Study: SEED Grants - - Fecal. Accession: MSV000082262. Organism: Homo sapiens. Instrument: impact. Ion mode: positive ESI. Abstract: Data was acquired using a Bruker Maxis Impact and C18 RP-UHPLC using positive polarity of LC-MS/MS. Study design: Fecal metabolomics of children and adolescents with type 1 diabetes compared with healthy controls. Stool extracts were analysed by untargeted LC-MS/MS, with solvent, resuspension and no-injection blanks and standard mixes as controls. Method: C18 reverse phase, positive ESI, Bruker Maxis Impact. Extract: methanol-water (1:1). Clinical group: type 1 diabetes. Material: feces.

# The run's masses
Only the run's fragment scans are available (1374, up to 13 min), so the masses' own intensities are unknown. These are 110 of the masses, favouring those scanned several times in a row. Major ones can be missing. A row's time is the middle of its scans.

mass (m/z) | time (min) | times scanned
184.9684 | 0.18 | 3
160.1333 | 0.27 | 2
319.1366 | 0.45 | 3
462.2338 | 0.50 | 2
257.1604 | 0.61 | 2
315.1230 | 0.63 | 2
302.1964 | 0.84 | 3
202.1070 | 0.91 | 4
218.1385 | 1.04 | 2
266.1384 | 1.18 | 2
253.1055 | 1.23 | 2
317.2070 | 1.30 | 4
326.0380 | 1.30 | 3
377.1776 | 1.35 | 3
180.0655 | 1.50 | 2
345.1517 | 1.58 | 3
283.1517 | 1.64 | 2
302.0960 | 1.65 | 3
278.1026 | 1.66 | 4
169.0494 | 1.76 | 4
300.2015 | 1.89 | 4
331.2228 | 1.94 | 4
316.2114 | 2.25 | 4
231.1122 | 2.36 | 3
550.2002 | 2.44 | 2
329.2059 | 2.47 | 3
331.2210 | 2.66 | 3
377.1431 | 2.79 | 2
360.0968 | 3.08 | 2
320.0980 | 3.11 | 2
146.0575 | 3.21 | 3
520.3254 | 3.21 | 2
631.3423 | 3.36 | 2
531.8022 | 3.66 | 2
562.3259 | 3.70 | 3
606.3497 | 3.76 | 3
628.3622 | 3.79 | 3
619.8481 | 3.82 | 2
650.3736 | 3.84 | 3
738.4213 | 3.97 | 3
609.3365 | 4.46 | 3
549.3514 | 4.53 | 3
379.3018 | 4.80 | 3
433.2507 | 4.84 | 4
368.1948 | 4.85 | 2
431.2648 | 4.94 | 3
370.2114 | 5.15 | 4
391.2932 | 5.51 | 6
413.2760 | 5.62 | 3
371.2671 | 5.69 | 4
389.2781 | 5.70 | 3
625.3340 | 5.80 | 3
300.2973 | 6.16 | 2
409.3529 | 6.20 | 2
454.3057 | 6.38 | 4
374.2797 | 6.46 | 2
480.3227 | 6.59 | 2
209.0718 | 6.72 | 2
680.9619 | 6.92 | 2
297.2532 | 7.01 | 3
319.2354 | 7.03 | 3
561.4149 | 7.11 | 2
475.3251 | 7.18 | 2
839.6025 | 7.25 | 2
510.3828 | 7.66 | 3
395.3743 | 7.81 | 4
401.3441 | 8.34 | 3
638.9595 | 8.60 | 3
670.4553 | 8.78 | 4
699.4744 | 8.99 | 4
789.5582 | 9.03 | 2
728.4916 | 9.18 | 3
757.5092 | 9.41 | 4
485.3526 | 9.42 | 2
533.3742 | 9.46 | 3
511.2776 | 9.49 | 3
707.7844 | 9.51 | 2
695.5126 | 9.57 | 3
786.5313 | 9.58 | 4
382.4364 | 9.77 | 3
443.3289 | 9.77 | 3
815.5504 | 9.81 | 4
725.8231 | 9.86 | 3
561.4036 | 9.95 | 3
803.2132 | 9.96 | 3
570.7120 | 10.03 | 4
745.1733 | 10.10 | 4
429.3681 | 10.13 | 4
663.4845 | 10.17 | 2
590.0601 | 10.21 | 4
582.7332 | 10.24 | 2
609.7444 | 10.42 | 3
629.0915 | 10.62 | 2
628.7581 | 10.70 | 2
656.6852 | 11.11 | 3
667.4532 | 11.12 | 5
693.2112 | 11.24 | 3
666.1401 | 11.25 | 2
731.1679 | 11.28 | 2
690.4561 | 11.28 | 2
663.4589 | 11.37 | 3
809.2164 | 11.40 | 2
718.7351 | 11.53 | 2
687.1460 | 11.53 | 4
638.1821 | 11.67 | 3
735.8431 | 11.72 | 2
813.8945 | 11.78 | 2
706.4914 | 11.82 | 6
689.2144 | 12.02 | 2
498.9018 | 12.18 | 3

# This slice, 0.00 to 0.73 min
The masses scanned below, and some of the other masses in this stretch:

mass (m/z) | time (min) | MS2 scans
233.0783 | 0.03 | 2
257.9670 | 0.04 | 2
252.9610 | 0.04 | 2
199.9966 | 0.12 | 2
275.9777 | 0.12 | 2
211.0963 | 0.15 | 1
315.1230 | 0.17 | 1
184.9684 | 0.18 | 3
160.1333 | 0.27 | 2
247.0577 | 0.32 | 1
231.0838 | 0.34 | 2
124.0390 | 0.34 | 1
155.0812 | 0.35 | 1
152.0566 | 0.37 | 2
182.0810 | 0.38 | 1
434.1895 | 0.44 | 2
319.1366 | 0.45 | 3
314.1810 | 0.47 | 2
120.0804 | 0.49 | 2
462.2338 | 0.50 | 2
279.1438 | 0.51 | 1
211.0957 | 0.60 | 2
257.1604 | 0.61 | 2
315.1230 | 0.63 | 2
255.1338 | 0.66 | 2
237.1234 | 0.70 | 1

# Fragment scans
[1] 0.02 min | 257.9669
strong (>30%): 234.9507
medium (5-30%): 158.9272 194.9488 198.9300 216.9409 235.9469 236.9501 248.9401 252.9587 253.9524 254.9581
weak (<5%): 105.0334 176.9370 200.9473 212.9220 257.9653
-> Likely inorganic or metal-containing ion. Confidence 0.80.

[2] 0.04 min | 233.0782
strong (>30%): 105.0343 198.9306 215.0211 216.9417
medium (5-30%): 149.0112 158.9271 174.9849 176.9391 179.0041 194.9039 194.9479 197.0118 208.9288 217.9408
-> Likely inorganic or metal-containing ion. A better scan would help confirm this. Confidence 0.78.

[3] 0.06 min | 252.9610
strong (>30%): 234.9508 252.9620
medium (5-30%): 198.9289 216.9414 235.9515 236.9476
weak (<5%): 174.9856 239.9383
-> Likely inorganic or metal-containing ion. Confidence 0.80.

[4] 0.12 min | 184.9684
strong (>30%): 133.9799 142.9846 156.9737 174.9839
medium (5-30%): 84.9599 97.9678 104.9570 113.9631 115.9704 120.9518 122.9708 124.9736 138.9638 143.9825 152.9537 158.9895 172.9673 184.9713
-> Likely inorganic or metal-containing ion. Confidence 0.80.

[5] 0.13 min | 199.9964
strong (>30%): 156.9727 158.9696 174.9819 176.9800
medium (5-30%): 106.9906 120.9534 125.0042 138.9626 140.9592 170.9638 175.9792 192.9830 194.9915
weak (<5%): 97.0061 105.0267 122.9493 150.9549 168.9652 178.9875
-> Likely inorganic or metal-containing ion. Confidence 0.80.

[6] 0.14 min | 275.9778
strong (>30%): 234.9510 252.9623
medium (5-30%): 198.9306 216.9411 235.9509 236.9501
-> Likely inorganic or metal-containing ion. Confidence 0.80.

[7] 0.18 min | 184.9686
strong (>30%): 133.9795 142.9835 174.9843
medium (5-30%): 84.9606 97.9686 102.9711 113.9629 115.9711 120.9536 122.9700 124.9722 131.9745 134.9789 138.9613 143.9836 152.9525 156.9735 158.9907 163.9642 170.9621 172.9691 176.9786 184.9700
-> Likely inorganic or metal-containing ion. Confidence 0.80.

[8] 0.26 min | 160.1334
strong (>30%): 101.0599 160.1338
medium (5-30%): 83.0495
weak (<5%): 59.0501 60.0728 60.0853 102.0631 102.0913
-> Composition C8H18NO2+; not identified further. Confidence 1.00.
Peak assignments: 160.1338: C8H18NO2+ precursor; 102.0913: C5H12NO+ loss of C3H6O; 101.0599: C5H9O2+ loss of C3H9N; 83.0495: C5H7O+; 59.0501: C3H7O+

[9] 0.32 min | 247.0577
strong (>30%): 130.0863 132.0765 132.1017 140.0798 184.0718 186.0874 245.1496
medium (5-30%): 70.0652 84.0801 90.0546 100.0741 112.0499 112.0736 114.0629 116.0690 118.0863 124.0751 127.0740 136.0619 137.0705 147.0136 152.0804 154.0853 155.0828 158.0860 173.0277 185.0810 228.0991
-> Fragments with one fitting formula: 118.0863 C5H12NO2+, 116.0690 C5H10NO2+, 90.0546 C3H8NO2+, 84.0801 C5H10N+, 70.0652 C4H8N+. Possible markers: 84.0801 (lysine or pipecolate immonium), 70.0652 (proline immonium).

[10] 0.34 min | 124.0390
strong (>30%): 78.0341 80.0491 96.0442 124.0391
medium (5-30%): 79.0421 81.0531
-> Likely nicotinic acid, O=C(O)c1cccnc1 (C6H5NO2, [M+H]+). Confidence 0.89.
Peak assignments: 124.0391: C6H6NO2+ precursor; 96.0442: C5H6NO+ loss of CO; 80.0491: C5H6N+ loss of CO2; 78.0341: C5H4N+ loss of CH2O2
Chance of each structure for C6H5NO2 [M+H]+: nicotinic acid, O=C(O)c1cccnc1 0.89; other 0.11

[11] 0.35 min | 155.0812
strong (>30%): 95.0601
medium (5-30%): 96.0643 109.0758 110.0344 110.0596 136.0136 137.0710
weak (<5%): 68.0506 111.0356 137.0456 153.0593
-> Likely formula C7H10N2O2 ([M+H]+, ion C7H11N2O2+). Confidence 0.80.
Peak assignments: 137.0710: C7H9N2O+ loss of H2O; 110.0596: C6H8NO+ loss of CH3NO; 109.0758: C6H9N2+ loss of CH2O2; 95.0601: C5H7N2+ loss of C2H4O2
Chance of each structure for C7H10N2O2 [M+H]+: 3-(3-methylimidazol-4-yl)propanoic acid, Cn1cncc1CCC(=O)O 0.15; other 0.85

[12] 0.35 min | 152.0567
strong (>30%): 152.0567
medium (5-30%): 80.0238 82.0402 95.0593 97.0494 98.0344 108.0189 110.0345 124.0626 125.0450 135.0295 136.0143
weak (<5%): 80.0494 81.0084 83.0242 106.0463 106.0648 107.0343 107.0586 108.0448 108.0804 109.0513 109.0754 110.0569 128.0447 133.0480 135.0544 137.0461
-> Composition C5H6N5O+; not identified further. Confidence 1.00.
Peak assignments: 152.0567: C5H6N5O+ precursor; 135.0295: C5H3N4O+ loss of NH3; 125.0450: C4H5N4O+ loss of HCN; 110.0345: C4H4N3O+ loss of CH2N2; 109.0513: C4H5N4+ loss of HNCO; 108.0189: C4H2N3O+ loss of CH4N2; 107.0343: C4H3N4+ loss of CH3NO; 98.0344: C3H4N3O+ loss of C2H2N2; 83.0242: C3H3N2O+ loss of C2H3N3; 82.0402: C3H4N3+ loss of C2H2N2O; 81.0084: C3HN2O+ loss of C2H5N3; 80.0238: C3H2N3+ loss of C2H4N2O

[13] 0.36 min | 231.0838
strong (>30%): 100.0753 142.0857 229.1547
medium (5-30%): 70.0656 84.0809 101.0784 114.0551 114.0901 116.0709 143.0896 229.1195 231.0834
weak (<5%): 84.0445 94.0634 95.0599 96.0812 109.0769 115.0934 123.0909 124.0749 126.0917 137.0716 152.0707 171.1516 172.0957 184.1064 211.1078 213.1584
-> Fragments with one fitting formula: 84.0809 C5H10N+, 70.0656 C4H8N+.

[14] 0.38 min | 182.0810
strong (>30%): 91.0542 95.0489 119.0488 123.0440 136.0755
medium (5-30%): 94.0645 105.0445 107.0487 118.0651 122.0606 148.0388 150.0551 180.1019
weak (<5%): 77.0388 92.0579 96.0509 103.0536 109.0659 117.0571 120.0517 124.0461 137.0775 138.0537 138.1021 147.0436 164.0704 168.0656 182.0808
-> [M+H]+, C9H11NO3, NC(Cc1ccc(O)cc1)C(=O)O, Tyrosine [level 2].
Peak assignments: 182.0808: C9H12NO3+ precursor; 147.0436: C9H7O2+ loss of H2O + NH3; 136.0755: C8H10NO+ tyrosine immonium; 123.0440: C7H7O2+ loss of C2H5NO; 119.0488: C8H7O+ loss of CH5NO2; 118.0651: C8H8N+ loss of CH2O2 + H2O; 109.0659: C7H9O+ (piece *Cc1ccc(O)cc1); 107.0487: C7H7O+ hydroxybenzyl; 103.0536: C8H7+ loss of CH5NO3; 95.0489: C6H7O+ (piece *c1ccc(O)cc1); 91.0542: C7H7+ benzyl/tropylium; 77.0388: C6H5+ phenyl

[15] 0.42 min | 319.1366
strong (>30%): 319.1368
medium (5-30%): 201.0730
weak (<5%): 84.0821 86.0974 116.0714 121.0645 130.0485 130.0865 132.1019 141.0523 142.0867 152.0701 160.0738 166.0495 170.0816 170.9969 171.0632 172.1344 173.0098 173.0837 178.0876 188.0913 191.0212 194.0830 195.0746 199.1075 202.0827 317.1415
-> Fragments with one fitting formula: 116.0714 C5H10NO2+, 86.0974 C5H12N+, 84.0821 C5H10N+. Possible markers: 86.0974 (leucine or isoleucine immonium).

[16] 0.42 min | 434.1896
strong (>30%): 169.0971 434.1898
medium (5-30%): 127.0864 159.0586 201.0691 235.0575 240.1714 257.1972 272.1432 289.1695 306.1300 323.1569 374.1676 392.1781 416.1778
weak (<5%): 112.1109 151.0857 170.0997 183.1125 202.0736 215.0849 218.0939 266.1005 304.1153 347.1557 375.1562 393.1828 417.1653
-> Likely formula C17H31N5O4S2 ([M+H]+, ion C17H32N5O4S2+). Confidence 0.84.
Peak assignments: 434.1898: C17H32N5O4S2+ precursor; 417.1653: C17H29N4O4S2+ loss of NH3; 416.1778: C17H30N5O3S2+ loss of H2O; 392.1781: C15H30N5O3S2+ loss of C2H2O; 375.1562: C15H27N4O3S2+ loss of C2H5NO; 374.1676: C15H28N5O2S2+ loss of C2H4O2; 272.1432: C12H22N3O2S+; 266.1005: C9H20N3O2S2+; 257.1972: C12H25N4O2+; 240.1714: C12H22N3O2+; 183.1125: C9H15N2O2+; 169.0971: C8H13N2O2+; 159.0586: C6H11N2OS+; 127.0864: C6H11N2O+; 112.1109: C7H14N+

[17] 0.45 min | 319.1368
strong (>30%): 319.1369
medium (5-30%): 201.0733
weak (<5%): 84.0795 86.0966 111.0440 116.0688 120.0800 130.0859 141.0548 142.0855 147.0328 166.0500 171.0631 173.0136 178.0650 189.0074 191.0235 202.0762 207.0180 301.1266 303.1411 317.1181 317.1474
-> Likely formula C12H24O8 ([M+Na]+, ion C12H24NaO8+). Another ion of the same compound would help confirm this. Confidence 0.76.
Peak assignments: 319.1369: C12H24NaO8+ precursor; 301.1266: C12H22NaO7+ loss of H2O; 201.0733: C7H14NaO5+; 171.0631: C6H12NaO4+; 141.0548: C7H9O3+; 111.0440: C6H7O2+

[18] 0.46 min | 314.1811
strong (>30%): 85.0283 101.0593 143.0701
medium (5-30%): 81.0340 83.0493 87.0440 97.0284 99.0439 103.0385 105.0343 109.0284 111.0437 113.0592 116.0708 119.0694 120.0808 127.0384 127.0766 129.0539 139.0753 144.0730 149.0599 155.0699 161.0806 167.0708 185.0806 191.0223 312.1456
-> Comes out with scan 17, and together they fit one molecule, C12H24O8, as [M+Na]+ there and [M+NH4]+ here. That would make the ion C12H28NO8+.
Peak assignments: 185.0806: C9H13O4+; 167.0708: C9H11O3+; 161.0806: C7H13O4+; 155.0699: C8H11O3+; 149.0599: C9H9O2+; 143.0701: C7H11O3+; 139.0753: C8H11O2+; 129.0539: C6H9O3+; 127.0766: C7H11O2+; 127.0384: C6H7O3+; 119.0694: C5H11O3+; 113.0592: C6H9O2+; 111.0437: C6H7O2+; 109.0284: C6H5O2+; 105.0343: C7H5O+; 103.0385: C4H7O3+; 101.0593: C5H9O2+; 99.0439: C5H7O2+; 97.0284: C5H5O2+; 87.0440: C4H7O2+; 85.0283: C4H5O2+; 83.0493: C5H7O+; 81.0340: C5H5O+

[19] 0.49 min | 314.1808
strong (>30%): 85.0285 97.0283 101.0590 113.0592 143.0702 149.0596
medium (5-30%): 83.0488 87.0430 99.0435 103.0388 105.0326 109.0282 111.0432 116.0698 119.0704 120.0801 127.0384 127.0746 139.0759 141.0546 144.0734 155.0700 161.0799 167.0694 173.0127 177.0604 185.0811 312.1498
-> Elutes with scan 17, and the two masses fit one molecule, C12H24O8, as [M+Na]+ there and [M+NH4]+ here. The ion is then C12H28NO8+.
Peak assignments: 185.0811: C9H13O4+; 167.0694: C9H11O3+; 161.0799: C7H13O4+; 155.0700: C8H11O3+; 149.0596: C9H9O2+; 143.0702: C7H11O3+; 141.0546: C7H9O3+; 139.0759: C8H11O2+; 127.0746: C7H11O2+; 127.0384: C6H7O3+; 119.0704: C5H11O3+; 113.0592: C6H9O2+; 111.0432: C6H7O2+; 109.0282: C6H5O2+; 105.0326: C7H5O+; 103.0388: C4H7O3+; 101.0590: C5H9O2+; 99.0435: C5H7O2+; 97.0283: C5H5O2+; 87.0430: C4H7O2+; 85.0285: C4H5O2+; 83.0488: C5H7O+

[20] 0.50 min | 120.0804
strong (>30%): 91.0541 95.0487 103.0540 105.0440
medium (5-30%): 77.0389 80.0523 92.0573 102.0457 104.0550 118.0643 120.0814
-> Composition C8H10N+; not identified further. Confidence 1.00.
Peak assignments: 120.0814: C8H10N+ precursor; 103.0540: C8H7+ loss of NH3; 91.0541: C7H7+ loss of CH3N; 77.0389: C6H5+ loss of C2H5N

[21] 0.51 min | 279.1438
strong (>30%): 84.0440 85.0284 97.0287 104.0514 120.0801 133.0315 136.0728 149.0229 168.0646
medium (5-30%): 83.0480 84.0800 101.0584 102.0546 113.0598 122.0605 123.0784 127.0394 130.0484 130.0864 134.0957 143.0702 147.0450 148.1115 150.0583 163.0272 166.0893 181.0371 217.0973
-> Fragments with one fitting formula: 102.0546 C4H8NO2+, 84.0800 C5H10N+. Possible markers: 84.0800 (lysine or pipecolate immonium).

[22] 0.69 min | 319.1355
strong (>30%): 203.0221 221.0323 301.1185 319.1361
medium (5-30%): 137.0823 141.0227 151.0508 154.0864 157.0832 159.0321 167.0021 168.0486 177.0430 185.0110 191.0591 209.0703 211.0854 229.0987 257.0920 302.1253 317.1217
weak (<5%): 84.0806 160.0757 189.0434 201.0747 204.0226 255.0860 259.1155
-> Precursor loses C2H4O2 to 259.1155, C6H10O5 to 157.0832. Fragments with one fitting formula: 84.0806 C5H10N+.

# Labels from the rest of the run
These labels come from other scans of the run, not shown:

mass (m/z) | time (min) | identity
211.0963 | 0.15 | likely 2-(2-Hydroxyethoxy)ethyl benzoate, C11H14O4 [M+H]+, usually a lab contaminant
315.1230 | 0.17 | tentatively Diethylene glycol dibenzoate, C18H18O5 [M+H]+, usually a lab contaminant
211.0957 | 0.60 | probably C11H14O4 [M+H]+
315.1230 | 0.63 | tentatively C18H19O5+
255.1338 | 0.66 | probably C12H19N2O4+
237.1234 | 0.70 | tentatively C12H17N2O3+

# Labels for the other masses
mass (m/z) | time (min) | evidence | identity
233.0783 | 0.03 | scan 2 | probably an inorganic or metal-containing ion
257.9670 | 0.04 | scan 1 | probably an inorganic or metal-containing ion
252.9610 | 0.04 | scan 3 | probably an inorganic or metal-containing ion
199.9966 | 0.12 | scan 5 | probably an inorganic or metal-containing ion
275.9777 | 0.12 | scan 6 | probably an inorganic or metal-containing ion
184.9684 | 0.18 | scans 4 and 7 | probably an inorganic or metal-containing ion
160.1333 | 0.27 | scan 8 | C8H18NO2+
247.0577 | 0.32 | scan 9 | no label
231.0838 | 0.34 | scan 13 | no label
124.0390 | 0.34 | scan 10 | likely nicotinic acid, C6H5NO2 [M+H]+
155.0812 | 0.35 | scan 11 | probably C7H10N2O2 [M+H]+
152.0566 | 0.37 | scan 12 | C5H6N5O+
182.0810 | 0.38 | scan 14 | putatively Tyrosine, C9H11NO3 [M+H]+
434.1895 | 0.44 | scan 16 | probably C17H31N5O4S2 [M+H]+
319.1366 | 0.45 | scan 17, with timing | probably [M+Na]+ of the molecule that gives 314.1810 (C12H24O8)
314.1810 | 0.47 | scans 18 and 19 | probably C12H24O8 [M+NH4]+
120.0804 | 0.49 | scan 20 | C8H10N+
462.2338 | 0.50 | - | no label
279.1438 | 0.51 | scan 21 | no label
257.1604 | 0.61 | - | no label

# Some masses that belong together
- At 0.47 min, 2 masses probably come from one molecule, C12H24O8: 314.1810 [M+NH4]+ and 319.1366 [M+Na]+.